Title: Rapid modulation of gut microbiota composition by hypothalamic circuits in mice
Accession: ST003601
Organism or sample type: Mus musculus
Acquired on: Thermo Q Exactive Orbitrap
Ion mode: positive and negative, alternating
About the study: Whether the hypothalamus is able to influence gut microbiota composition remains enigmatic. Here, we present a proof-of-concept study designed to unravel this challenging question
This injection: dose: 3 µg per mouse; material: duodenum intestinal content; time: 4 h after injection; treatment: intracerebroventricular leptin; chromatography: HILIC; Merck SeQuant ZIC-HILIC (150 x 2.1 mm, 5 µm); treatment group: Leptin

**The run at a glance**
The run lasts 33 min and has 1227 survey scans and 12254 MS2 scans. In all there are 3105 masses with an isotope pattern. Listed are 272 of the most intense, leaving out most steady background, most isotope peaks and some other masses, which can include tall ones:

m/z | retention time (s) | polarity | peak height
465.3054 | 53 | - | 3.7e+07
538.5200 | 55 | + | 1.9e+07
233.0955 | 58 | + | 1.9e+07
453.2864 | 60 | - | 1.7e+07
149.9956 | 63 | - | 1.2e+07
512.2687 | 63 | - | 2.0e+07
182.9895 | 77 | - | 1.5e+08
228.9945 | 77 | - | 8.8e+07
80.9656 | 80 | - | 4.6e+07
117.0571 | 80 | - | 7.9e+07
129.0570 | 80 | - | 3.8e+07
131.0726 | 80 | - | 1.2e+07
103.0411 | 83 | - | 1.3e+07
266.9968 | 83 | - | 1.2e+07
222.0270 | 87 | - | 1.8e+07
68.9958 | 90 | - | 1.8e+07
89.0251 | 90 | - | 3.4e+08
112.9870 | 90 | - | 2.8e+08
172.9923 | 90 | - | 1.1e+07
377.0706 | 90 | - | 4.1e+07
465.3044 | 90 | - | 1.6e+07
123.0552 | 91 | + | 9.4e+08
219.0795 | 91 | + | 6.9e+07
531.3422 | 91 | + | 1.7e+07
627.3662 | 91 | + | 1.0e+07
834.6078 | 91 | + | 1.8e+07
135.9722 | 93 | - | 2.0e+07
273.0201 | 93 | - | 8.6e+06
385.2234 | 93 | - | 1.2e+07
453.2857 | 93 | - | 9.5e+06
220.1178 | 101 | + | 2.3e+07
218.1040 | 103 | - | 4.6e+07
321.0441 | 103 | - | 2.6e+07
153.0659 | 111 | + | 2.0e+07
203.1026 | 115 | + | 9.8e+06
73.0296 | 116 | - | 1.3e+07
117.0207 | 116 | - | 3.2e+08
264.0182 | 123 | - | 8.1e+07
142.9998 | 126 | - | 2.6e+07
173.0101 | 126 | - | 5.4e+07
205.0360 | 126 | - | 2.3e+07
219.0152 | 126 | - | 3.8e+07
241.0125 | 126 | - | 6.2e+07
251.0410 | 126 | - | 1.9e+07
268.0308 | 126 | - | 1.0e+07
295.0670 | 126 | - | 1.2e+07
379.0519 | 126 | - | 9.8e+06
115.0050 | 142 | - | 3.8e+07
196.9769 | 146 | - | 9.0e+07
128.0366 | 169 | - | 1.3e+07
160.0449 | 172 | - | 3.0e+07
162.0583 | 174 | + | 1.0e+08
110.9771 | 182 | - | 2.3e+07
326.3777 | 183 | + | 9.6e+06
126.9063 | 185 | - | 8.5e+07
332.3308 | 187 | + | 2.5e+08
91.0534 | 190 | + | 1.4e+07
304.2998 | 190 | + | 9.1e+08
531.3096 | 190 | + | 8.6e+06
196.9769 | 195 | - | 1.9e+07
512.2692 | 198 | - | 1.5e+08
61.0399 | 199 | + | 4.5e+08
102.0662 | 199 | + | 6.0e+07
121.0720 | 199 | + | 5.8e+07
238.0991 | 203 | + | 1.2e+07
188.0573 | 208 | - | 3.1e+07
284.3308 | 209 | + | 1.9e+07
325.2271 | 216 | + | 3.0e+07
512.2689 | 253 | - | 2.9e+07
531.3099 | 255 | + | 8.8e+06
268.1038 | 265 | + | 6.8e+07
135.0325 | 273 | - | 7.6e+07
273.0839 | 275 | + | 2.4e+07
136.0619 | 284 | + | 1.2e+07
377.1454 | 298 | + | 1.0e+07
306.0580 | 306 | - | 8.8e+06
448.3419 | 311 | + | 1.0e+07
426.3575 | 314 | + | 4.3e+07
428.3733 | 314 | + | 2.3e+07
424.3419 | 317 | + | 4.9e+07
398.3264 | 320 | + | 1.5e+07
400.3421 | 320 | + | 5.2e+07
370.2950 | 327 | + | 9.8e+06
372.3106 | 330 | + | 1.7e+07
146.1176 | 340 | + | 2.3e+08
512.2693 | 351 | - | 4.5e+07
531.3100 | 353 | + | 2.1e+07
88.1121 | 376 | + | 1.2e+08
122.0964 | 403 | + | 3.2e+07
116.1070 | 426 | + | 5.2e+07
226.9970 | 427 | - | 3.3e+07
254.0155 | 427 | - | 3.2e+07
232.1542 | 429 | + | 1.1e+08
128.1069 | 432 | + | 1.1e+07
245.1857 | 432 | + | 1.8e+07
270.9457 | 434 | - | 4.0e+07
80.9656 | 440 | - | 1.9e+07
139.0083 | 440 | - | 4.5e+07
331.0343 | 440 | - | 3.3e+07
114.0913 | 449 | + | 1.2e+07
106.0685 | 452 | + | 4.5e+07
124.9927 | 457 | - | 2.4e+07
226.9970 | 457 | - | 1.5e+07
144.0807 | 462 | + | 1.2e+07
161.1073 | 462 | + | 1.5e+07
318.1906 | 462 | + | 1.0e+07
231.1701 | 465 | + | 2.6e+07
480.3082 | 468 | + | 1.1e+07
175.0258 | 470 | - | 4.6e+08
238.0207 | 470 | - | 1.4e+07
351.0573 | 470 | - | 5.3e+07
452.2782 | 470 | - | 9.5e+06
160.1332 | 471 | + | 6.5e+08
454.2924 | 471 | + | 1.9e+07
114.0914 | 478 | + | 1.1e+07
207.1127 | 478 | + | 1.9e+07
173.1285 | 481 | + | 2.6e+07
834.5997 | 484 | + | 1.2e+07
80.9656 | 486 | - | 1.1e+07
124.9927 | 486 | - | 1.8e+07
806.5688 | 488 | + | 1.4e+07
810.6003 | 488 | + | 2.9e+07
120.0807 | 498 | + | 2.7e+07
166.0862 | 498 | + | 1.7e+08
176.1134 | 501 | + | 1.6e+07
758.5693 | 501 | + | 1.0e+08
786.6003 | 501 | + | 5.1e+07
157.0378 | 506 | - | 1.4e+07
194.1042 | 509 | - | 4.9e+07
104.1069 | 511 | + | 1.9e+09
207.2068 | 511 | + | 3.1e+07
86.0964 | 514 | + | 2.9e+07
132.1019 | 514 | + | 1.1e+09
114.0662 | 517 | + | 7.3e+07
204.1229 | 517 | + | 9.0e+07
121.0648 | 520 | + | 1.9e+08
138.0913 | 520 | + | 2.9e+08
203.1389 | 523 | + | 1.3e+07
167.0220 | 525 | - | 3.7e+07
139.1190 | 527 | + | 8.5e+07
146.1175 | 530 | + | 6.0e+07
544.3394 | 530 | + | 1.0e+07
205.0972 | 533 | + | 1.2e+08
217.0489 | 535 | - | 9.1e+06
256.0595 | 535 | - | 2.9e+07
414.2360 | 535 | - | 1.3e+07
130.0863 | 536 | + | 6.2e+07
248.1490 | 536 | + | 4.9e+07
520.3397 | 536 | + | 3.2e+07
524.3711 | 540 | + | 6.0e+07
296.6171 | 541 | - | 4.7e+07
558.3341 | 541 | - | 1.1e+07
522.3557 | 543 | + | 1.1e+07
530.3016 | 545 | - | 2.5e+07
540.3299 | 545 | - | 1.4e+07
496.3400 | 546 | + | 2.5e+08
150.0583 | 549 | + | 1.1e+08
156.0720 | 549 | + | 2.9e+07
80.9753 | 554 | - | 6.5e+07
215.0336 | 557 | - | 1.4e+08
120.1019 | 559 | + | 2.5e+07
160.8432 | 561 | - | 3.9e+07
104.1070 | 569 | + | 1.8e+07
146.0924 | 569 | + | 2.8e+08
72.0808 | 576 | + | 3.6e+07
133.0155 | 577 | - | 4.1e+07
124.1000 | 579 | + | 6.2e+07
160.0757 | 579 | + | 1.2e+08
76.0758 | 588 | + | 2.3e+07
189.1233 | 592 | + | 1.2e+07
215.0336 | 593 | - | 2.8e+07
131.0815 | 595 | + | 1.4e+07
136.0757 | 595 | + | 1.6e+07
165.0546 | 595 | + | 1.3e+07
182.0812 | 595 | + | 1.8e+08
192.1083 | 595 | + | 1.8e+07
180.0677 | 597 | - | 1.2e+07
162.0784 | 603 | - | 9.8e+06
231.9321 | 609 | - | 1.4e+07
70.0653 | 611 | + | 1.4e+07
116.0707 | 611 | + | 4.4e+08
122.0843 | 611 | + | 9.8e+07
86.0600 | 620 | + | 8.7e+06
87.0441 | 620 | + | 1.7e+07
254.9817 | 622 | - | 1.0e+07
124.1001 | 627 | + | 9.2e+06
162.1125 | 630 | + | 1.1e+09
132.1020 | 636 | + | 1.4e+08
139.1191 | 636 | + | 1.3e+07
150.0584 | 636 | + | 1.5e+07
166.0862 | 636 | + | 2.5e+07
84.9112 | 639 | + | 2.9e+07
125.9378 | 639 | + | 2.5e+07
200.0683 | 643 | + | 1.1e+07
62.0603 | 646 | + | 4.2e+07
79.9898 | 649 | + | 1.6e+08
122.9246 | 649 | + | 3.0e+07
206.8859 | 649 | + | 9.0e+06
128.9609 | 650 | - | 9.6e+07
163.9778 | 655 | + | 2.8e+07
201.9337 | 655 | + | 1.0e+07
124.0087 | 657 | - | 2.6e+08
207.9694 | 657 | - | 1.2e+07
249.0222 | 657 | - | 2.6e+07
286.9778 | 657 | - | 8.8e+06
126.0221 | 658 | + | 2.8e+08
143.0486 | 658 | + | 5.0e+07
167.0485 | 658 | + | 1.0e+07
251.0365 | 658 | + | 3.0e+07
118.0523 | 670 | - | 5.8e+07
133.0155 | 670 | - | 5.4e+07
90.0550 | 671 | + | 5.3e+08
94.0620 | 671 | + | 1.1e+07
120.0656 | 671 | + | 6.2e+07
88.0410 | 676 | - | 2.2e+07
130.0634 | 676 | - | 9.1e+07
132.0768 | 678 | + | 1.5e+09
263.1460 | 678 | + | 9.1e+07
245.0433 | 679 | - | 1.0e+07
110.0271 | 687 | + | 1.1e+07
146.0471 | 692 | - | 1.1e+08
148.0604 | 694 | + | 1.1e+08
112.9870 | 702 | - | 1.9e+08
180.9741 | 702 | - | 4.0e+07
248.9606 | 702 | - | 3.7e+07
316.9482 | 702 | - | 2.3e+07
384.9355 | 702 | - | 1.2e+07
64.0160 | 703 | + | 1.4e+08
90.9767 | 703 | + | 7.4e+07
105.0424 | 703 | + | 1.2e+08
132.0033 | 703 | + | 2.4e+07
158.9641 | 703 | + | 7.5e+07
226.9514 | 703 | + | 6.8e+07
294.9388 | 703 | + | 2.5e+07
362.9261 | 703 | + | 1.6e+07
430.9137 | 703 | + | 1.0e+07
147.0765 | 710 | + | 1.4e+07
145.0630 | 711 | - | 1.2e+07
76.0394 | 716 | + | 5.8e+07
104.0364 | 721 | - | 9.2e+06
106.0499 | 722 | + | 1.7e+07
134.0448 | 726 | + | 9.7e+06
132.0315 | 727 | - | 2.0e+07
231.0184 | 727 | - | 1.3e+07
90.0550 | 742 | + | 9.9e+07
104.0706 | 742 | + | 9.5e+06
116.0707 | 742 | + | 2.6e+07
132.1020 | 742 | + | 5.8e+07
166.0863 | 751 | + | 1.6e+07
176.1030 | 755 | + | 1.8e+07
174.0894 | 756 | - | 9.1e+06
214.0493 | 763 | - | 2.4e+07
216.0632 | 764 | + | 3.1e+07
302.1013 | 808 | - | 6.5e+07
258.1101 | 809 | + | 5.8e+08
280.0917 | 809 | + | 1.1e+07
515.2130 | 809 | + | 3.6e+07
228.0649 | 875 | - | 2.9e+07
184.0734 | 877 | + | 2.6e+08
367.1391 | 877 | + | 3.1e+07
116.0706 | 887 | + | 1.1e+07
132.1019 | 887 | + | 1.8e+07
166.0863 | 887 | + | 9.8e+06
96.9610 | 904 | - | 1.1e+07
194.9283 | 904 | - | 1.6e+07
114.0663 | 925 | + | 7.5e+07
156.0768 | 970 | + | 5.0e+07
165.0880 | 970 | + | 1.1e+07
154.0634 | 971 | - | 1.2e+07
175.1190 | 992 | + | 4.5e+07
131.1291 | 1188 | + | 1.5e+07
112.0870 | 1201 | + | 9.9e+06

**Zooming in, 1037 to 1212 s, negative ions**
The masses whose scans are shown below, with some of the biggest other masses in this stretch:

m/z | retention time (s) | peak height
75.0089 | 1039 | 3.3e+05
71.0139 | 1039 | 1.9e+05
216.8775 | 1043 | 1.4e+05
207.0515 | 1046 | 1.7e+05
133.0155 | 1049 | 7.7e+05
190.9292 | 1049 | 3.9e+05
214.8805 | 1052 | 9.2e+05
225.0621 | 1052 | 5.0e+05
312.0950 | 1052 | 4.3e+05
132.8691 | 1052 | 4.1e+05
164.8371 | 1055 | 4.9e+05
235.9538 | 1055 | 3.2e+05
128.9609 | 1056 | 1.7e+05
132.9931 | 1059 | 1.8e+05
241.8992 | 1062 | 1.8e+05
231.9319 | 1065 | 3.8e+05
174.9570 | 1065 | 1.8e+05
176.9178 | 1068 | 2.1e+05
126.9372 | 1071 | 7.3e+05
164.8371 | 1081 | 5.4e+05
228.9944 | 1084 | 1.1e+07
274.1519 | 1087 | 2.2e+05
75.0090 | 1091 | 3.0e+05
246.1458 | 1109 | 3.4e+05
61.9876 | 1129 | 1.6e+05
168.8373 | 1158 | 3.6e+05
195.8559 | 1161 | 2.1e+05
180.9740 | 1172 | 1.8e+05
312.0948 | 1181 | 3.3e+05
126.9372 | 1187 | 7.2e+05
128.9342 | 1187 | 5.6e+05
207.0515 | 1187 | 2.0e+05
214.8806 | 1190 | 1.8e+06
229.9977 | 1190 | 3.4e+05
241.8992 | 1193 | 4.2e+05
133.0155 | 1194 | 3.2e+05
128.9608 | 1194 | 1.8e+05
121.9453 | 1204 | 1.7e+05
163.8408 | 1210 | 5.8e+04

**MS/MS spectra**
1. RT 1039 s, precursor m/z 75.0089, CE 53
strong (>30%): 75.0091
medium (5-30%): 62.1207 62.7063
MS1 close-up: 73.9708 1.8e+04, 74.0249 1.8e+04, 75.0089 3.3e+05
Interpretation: Composition C2H3O3-; not identified further. A better scan would help confirm this.

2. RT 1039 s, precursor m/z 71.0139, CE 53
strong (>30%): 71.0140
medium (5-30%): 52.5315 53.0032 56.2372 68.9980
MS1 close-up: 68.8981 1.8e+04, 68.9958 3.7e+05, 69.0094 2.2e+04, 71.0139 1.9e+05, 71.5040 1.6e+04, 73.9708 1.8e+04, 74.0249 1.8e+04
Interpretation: Ion C3H3O2-, likely [M-H]- of C3H4O2; structure open.

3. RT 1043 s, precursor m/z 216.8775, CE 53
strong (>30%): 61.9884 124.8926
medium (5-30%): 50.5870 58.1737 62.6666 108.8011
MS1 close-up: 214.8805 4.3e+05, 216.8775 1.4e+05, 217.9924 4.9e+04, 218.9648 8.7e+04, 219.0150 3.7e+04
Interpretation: Reads as inorganic or metal-containing ion. (p = 0.80)

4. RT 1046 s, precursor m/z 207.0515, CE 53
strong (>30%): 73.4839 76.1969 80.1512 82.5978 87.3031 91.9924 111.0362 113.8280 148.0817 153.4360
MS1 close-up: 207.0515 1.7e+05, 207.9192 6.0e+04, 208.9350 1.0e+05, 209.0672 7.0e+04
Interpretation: Ion formula probably C7H11O7-. A better scan would help confirm this. Some main peaks are unassigned, so the spectrum may be mixed.

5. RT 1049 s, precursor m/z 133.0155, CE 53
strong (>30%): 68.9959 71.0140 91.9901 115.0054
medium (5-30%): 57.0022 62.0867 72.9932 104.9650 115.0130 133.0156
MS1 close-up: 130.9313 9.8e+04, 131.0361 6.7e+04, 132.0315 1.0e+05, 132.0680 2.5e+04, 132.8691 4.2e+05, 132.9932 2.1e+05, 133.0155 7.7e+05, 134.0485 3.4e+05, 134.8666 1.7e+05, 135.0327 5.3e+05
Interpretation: Ion formula probably C5HN4O-. A better scan would help confirm this. Some main peaks are unassigned, so the spectrum may be mixed.

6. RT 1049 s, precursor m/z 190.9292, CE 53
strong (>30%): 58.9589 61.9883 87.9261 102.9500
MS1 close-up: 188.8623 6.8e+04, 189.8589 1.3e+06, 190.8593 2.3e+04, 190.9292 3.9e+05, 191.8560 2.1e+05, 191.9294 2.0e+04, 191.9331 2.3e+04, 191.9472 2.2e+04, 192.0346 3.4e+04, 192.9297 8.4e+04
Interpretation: Reads as inorganic or metal-containing ion. (p = 0.80)

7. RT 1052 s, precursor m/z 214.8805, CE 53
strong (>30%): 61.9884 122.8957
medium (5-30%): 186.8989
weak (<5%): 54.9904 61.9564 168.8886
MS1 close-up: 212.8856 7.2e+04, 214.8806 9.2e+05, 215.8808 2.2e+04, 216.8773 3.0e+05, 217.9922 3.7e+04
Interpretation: Reads as inorganic or metal-containing ion. (p = 0.80)

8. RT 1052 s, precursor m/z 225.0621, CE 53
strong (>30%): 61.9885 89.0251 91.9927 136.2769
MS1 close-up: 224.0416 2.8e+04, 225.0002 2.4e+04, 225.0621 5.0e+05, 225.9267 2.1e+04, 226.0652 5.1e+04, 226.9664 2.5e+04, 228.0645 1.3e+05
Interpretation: Ion formula probably C7H13O8-. This ion alone may not settle the call. Some main peaks are unassigned, so the spectrum may be mixed.

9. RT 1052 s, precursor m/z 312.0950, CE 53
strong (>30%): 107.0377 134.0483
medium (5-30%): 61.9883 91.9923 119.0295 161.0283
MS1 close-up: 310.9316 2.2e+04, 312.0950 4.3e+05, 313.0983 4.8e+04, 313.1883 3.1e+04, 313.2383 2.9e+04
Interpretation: Ion formula probably C11H14N5O6-. (p = 0.87).
Peak assignments:
107.0377: C6H5NO-•
134.0483: C5H4N5-

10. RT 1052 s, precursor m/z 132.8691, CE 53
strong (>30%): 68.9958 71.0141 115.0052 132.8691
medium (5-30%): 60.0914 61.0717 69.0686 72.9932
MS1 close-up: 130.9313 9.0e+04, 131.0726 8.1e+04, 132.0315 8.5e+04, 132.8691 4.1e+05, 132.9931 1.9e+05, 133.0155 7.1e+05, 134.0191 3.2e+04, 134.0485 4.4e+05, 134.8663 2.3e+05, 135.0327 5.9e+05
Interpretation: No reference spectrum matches. Formula: undetermined. The spectrum may be mixed.

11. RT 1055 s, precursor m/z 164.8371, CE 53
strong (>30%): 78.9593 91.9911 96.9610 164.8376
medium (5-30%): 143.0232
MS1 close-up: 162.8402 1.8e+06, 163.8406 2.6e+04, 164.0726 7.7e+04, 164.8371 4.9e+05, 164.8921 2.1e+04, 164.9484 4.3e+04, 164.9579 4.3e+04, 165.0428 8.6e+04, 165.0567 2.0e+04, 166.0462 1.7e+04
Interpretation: Reads as inorganic or metal-containing ion. A better scan would help confirm this. (p = 0.78)

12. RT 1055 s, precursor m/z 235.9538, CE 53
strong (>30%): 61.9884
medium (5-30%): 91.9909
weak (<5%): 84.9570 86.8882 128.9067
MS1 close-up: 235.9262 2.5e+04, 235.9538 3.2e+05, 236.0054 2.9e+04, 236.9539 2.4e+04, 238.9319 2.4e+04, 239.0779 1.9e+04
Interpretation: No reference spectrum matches. Ranked ion formulas (unconfirmed): C5H3ClN3O4S-, score 0.12.

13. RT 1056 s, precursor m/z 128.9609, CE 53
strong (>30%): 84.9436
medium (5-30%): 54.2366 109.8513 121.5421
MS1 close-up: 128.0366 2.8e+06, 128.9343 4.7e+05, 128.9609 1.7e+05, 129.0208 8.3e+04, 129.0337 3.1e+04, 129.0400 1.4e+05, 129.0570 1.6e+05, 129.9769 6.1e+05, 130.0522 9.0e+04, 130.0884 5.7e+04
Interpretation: Reads as inorganic or metal-containing ion. A better scan would help confirm this. (p = 0.78) The spectrum may be mixed.

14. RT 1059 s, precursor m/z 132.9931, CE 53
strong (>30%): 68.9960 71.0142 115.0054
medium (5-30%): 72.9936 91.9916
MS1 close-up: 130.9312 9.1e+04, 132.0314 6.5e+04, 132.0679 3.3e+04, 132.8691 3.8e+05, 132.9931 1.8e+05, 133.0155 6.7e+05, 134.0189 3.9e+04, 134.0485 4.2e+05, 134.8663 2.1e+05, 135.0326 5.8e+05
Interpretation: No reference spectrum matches. Formula: undetermined. Small ions: 71.0142 C3H3O2-. The spectrum may be mixed.

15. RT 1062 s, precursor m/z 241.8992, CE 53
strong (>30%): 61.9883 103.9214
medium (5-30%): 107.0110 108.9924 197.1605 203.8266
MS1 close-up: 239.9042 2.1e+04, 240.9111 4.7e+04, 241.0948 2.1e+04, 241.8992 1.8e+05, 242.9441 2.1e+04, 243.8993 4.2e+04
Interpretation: Reads as inorganic or metal-containing ion. A better scan would help confirm this. (p = 0.78)

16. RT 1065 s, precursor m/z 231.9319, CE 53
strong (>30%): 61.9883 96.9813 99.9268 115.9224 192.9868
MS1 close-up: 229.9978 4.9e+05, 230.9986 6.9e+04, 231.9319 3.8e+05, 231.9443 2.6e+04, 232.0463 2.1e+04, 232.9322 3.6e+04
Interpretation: Reads as inorganic or metal-containing ion. (p = 0.65)

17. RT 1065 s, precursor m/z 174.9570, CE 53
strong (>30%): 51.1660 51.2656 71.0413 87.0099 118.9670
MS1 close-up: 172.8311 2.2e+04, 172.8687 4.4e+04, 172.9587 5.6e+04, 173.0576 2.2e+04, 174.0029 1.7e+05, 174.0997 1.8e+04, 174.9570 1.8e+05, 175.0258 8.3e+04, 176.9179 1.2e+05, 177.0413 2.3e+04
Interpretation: Reads as inorganic or metal-containing ion. A better scan would help confirm this. (p = 0.78)

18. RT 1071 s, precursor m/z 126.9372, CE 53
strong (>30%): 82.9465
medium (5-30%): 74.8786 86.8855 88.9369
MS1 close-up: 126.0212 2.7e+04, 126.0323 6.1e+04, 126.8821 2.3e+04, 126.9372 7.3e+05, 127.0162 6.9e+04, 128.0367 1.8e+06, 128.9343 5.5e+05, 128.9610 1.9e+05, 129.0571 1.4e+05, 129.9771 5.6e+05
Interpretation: Reads as inorganic or metal-containing ion. (p = 0.65)

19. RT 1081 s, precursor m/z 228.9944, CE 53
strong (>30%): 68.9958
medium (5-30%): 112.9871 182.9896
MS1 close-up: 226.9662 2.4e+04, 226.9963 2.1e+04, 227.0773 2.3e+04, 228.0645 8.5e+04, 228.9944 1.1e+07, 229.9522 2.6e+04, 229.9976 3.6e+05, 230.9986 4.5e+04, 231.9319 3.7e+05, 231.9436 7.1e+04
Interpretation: Ion formula probably C4H3F6O4-. (p = 0.84).
Peak assignments:
68.9958: CF3-
182.9896: C3HF6O2- (CH2O2 lost)

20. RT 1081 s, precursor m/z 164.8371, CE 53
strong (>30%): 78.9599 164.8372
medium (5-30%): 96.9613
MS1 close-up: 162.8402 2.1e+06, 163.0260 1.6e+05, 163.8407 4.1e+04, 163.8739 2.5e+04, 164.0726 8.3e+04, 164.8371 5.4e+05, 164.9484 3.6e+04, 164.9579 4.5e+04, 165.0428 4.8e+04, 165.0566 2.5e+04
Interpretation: Reads as inorganic or metal-containing ion. A better scan would help confirm this. (p = 0.78)

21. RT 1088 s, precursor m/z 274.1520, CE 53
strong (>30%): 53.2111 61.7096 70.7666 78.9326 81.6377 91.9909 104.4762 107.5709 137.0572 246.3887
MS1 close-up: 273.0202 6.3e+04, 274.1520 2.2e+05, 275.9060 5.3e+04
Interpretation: Ion formula probably C10H20N5O4-. A better scan would help confirm this. Some main peaks are unassigned, so the spectrum may be mixed.

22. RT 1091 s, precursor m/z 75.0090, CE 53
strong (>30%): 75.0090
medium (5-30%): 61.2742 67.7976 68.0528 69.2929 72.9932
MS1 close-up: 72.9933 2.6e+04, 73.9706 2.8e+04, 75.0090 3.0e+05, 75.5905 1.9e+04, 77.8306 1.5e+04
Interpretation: Composition C2H3O3-; not identified further. Possibly formed in the source.

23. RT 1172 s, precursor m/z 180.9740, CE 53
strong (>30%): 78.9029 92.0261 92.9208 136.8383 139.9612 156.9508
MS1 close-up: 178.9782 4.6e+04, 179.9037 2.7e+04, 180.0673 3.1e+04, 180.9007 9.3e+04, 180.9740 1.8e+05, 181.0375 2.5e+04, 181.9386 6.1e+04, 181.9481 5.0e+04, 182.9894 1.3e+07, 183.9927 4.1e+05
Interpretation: Reads as inorganic or metal-containing ion. (p = 0.65)

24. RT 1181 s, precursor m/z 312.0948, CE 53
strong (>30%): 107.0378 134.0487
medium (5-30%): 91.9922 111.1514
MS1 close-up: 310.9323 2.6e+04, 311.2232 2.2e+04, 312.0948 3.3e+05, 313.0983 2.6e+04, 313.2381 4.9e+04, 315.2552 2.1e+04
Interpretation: Tentatively Adenosine, Nc1ncnc2c1ncn2C1OC(CO)C(O)C1O (C10H13N5O4, [M+HCOO]-). (p = 0.68).
Peak assignments:
107.0378: C6H5NO-•
134.0487: C7H6N2O-•
Possible structures for C10H13N5O4 [M+HCOO]- (probability):
0.68 Adenosine, Nc1ncnc2c1ncn2C1OC(CO)C(O)C1O
0.32 other

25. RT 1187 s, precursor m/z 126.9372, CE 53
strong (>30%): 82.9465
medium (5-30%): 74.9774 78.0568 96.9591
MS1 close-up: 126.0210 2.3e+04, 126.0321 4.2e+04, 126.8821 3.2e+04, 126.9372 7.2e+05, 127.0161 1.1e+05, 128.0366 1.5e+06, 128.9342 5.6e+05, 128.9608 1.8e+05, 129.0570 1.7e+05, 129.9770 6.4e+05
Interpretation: Reads as inorganic or metal-containing ion. (p = 0.65)

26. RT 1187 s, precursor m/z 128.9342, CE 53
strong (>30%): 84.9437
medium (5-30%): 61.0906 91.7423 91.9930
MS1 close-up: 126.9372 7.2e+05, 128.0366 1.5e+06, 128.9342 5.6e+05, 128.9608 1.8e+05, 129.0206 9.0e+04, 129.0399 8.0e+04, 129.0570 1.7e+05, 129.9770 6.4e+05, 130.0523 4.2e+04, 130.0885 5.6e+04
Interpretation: Reads as inorganic or metal-containing ion. A better scan would help confirm this. (p = 0.78)

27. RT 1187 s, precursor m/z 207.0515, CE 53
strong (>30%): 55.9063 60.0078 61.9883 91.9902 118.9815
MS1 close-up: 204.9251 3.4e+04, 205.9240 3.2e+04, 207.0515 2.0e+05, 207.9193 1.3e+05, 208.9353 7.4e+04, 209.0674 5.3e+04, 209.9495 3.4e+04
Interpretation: Ion formula probably C7H11O7-. A better scan would help confirm this. Some main peaks are unassigned, so the spectrum may be mixed.

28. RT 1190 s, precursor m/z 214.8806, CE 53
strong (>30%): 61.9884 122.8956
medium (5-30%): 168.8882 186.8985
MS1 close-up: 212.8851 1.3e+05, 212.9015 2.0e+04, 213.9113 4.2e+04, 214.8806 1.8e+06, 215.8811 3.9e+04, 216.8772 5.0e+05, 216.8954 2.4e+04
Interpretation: Reads as inorganic or metal-containing ion. (p = 0.80)

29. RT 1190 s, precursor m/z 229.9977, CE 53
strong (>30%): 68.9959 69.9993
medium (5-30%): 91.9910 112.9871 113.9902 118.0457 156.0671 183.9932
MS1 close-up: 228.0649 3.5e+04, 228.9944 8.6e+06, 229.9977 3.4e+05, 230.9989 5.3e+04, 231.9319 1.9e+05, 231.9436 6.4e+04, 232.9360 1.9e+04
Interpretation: Ion formula probably C4H3F6O4-. The selected precursor is its M+1 isotope peak. (p = 0.81)

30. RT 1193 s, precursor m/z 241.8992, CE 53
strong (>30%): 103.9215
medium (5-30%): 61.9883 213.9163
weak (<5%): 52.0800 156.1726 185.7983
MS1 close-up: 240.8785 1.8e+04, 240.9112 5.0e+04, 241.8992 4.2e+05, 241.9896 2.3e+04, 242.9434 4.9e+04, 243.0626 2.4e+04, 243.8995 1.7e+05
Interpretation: Reads as inorganic or metal-containing ion. (p = 0.80)

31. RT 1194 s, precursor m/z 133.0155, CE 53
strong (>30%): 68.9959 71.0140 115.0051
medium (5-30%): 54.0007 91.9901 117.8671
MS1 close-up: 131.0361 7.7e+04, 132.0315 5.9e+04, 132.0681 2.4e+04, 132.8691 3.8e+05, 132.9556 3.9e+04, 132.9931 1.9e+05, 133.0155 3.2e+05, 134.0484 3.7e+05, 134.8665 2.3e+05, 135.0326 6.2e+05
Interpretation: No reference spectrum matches. Formula: undetermined. Neutral losses: H2O to 115.0051. Small ions: 71.0140 C3H3O2-. The spectrum may be mixed.

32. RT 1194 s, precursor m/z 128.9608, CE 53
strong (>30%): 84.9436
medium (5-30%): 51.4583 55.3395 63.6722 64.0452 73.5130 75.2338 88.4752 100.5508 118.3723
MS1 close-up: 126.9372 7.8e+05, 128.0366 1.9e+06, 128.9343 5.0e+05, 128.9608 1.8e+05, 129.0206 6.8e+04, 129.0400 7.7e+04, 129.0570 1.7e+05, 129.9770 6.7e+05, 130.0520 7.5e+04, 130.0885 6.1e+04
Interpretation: Reads as inorganic or metal-containing ion. A better scan would help confirm this. (p = 0.78) The spectrum may be mixed.

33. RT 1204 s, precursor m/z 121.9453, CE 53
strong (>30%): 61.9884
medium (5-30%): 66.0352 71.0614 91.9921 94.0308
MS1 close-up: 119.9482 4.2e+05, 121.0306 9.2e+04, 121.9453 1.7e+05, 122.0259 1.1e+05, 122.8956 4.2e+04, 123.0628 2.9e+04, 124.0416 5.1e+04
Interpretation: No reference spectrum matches. Formula: undetermined.

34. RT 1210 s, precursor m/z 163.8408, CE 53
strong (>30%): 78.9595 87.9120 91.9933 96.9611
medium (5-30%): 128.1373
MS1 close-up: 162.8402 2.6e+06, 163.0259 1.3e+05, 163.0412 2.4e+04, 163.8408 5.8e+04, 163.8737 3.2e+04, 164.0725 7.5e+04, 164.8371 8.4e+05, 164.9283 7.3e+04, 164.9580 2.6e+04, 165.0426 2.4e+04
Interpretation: Reads as inorganic or metal-containing ion. (p = 0.65) The spectrum may be mixed.

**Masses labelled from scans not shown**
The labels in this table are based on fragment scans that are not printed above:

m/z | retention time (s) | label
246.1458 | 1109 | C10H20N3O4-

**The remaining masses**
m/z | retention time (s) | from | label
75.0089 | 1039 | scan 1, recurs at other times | probably C2H3O3- (perhaps background, or a peak's tail)
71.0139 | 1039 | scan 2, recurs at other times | probably C3H4O2 [M-H]- (perhaps background, or a peak's tail)
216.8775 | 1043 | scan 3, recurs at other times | probably an inorganic or metal-containing ion (perhaps background, or a peak's tail)
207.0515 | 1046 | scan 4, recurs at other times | tentatively C7H11O7- (the spectrum may be mixed) (perhaps background, or a peak's tail)
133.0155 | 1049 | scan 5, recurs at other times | tentatively C5HN4O- (the spectrum may be mixed) (perhaps background, or a peak's tail)
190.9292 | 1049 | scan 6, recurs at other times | probably an inorganic or metal-containing ion (perhaps background, or a peak's tail)
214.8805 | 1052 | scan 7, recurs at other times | probably an inorganic or metal-containing ion (perhaps background, or a peak's tail)
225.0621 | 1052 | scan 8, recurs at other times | tentatively C7H13O8- (the spectrum may be mixed) (perhaps background, or a peak's tail)
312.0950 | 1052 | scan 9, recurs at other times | tentatively C11H14N5O6- (perhaps background, or a peak's tail)
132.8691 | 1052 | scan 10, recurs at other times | unknown (perhaps background, or a peak's tail)
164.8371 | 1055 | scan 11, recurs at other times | probably an inorganic or metal-containing ion (perhaps background, or a peak's tail)
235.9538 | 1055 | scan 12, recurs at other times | unknown (perhaps background, or a peak's tail)
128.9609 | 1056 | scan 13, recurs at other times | probably an inorganic or metal-containing ion (perhaps background, or a peak's tail)
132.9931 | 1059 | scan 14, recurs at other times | unknown (perhaps background, or a peak's tail)
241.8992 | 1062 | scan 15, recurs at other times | probably an inorganic or metal-containing ion (perhaps background, or a peak's tail)
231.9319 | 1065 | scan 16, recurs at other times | probably an inorganic or metal-containing ion (perhaps background, or a peak's tail)
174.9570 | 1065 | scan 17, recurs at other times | probably an inorganic or metal-containing ion (perhaps background, or a peak's tail)
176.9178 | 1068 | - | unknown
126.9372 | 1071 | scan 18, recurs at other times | probably an inorganic or metal-containing ion (perhaps background, or a peak's tail)
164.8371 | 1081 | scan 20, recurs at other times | probably an inorganic or metal-containing ion (perhaps background, or a peak's tail)
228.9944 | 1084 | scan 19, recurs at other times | tentatively C4H3F6O4- (perhaps background, or a peak's tail)
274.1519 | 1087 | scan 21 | tentatively C10H20N5O4- (the spectrum may be mixed)
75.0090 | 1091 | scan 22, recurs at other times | probably C2H3O3- (perhaps background, or a peak's tail)
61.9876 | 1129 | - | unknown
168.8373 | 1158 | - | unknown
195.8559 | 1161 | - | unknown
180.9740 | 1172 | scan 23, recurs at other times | probably an inorganic or metal-containing ion (perhaps background, or a peak's tail)
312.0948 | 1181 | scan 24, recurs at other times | tentatively Adenosine, C10H13N5O4 [M+HCOO]- (perhaps background, or a peak's tail)
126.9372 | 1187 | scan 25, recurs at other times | probably an inorganic or metal-containing ion (perhaps background, or a peak's tail)
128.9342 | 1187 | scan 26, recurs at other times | probably an inorganic or metal-containing ion (perhaps background, or a peak's tail)
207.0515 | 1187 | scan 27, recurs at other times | tentatively C7H11O7- (the spectrum may be mixed) (perhaps background, or a peak's tail)
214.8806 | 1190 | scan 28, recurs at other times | probably an inorganic or metal-containing ion (perhaps background, or a peak's tail)
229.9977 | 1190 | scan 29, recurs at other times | perhaps an isotope peak of C4H3F6O4- (perhaps background, or a peak's tail)
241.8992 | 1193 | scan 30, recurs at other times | probably an inorganic or metal-containing ion (perhaps background, or a peak's tail)
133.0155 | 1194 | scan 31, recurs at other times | unknown (perhaps background, or a peak's tail)
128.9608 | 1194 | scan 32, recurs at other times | probably an inorganic or metal-containing ion (perhaps background, or a peak's tail)
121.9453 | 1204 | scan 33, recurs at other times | unknown (perhaps background, or a peak's tail)
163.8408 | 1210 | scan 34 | probably an inorganic or metal-containing ion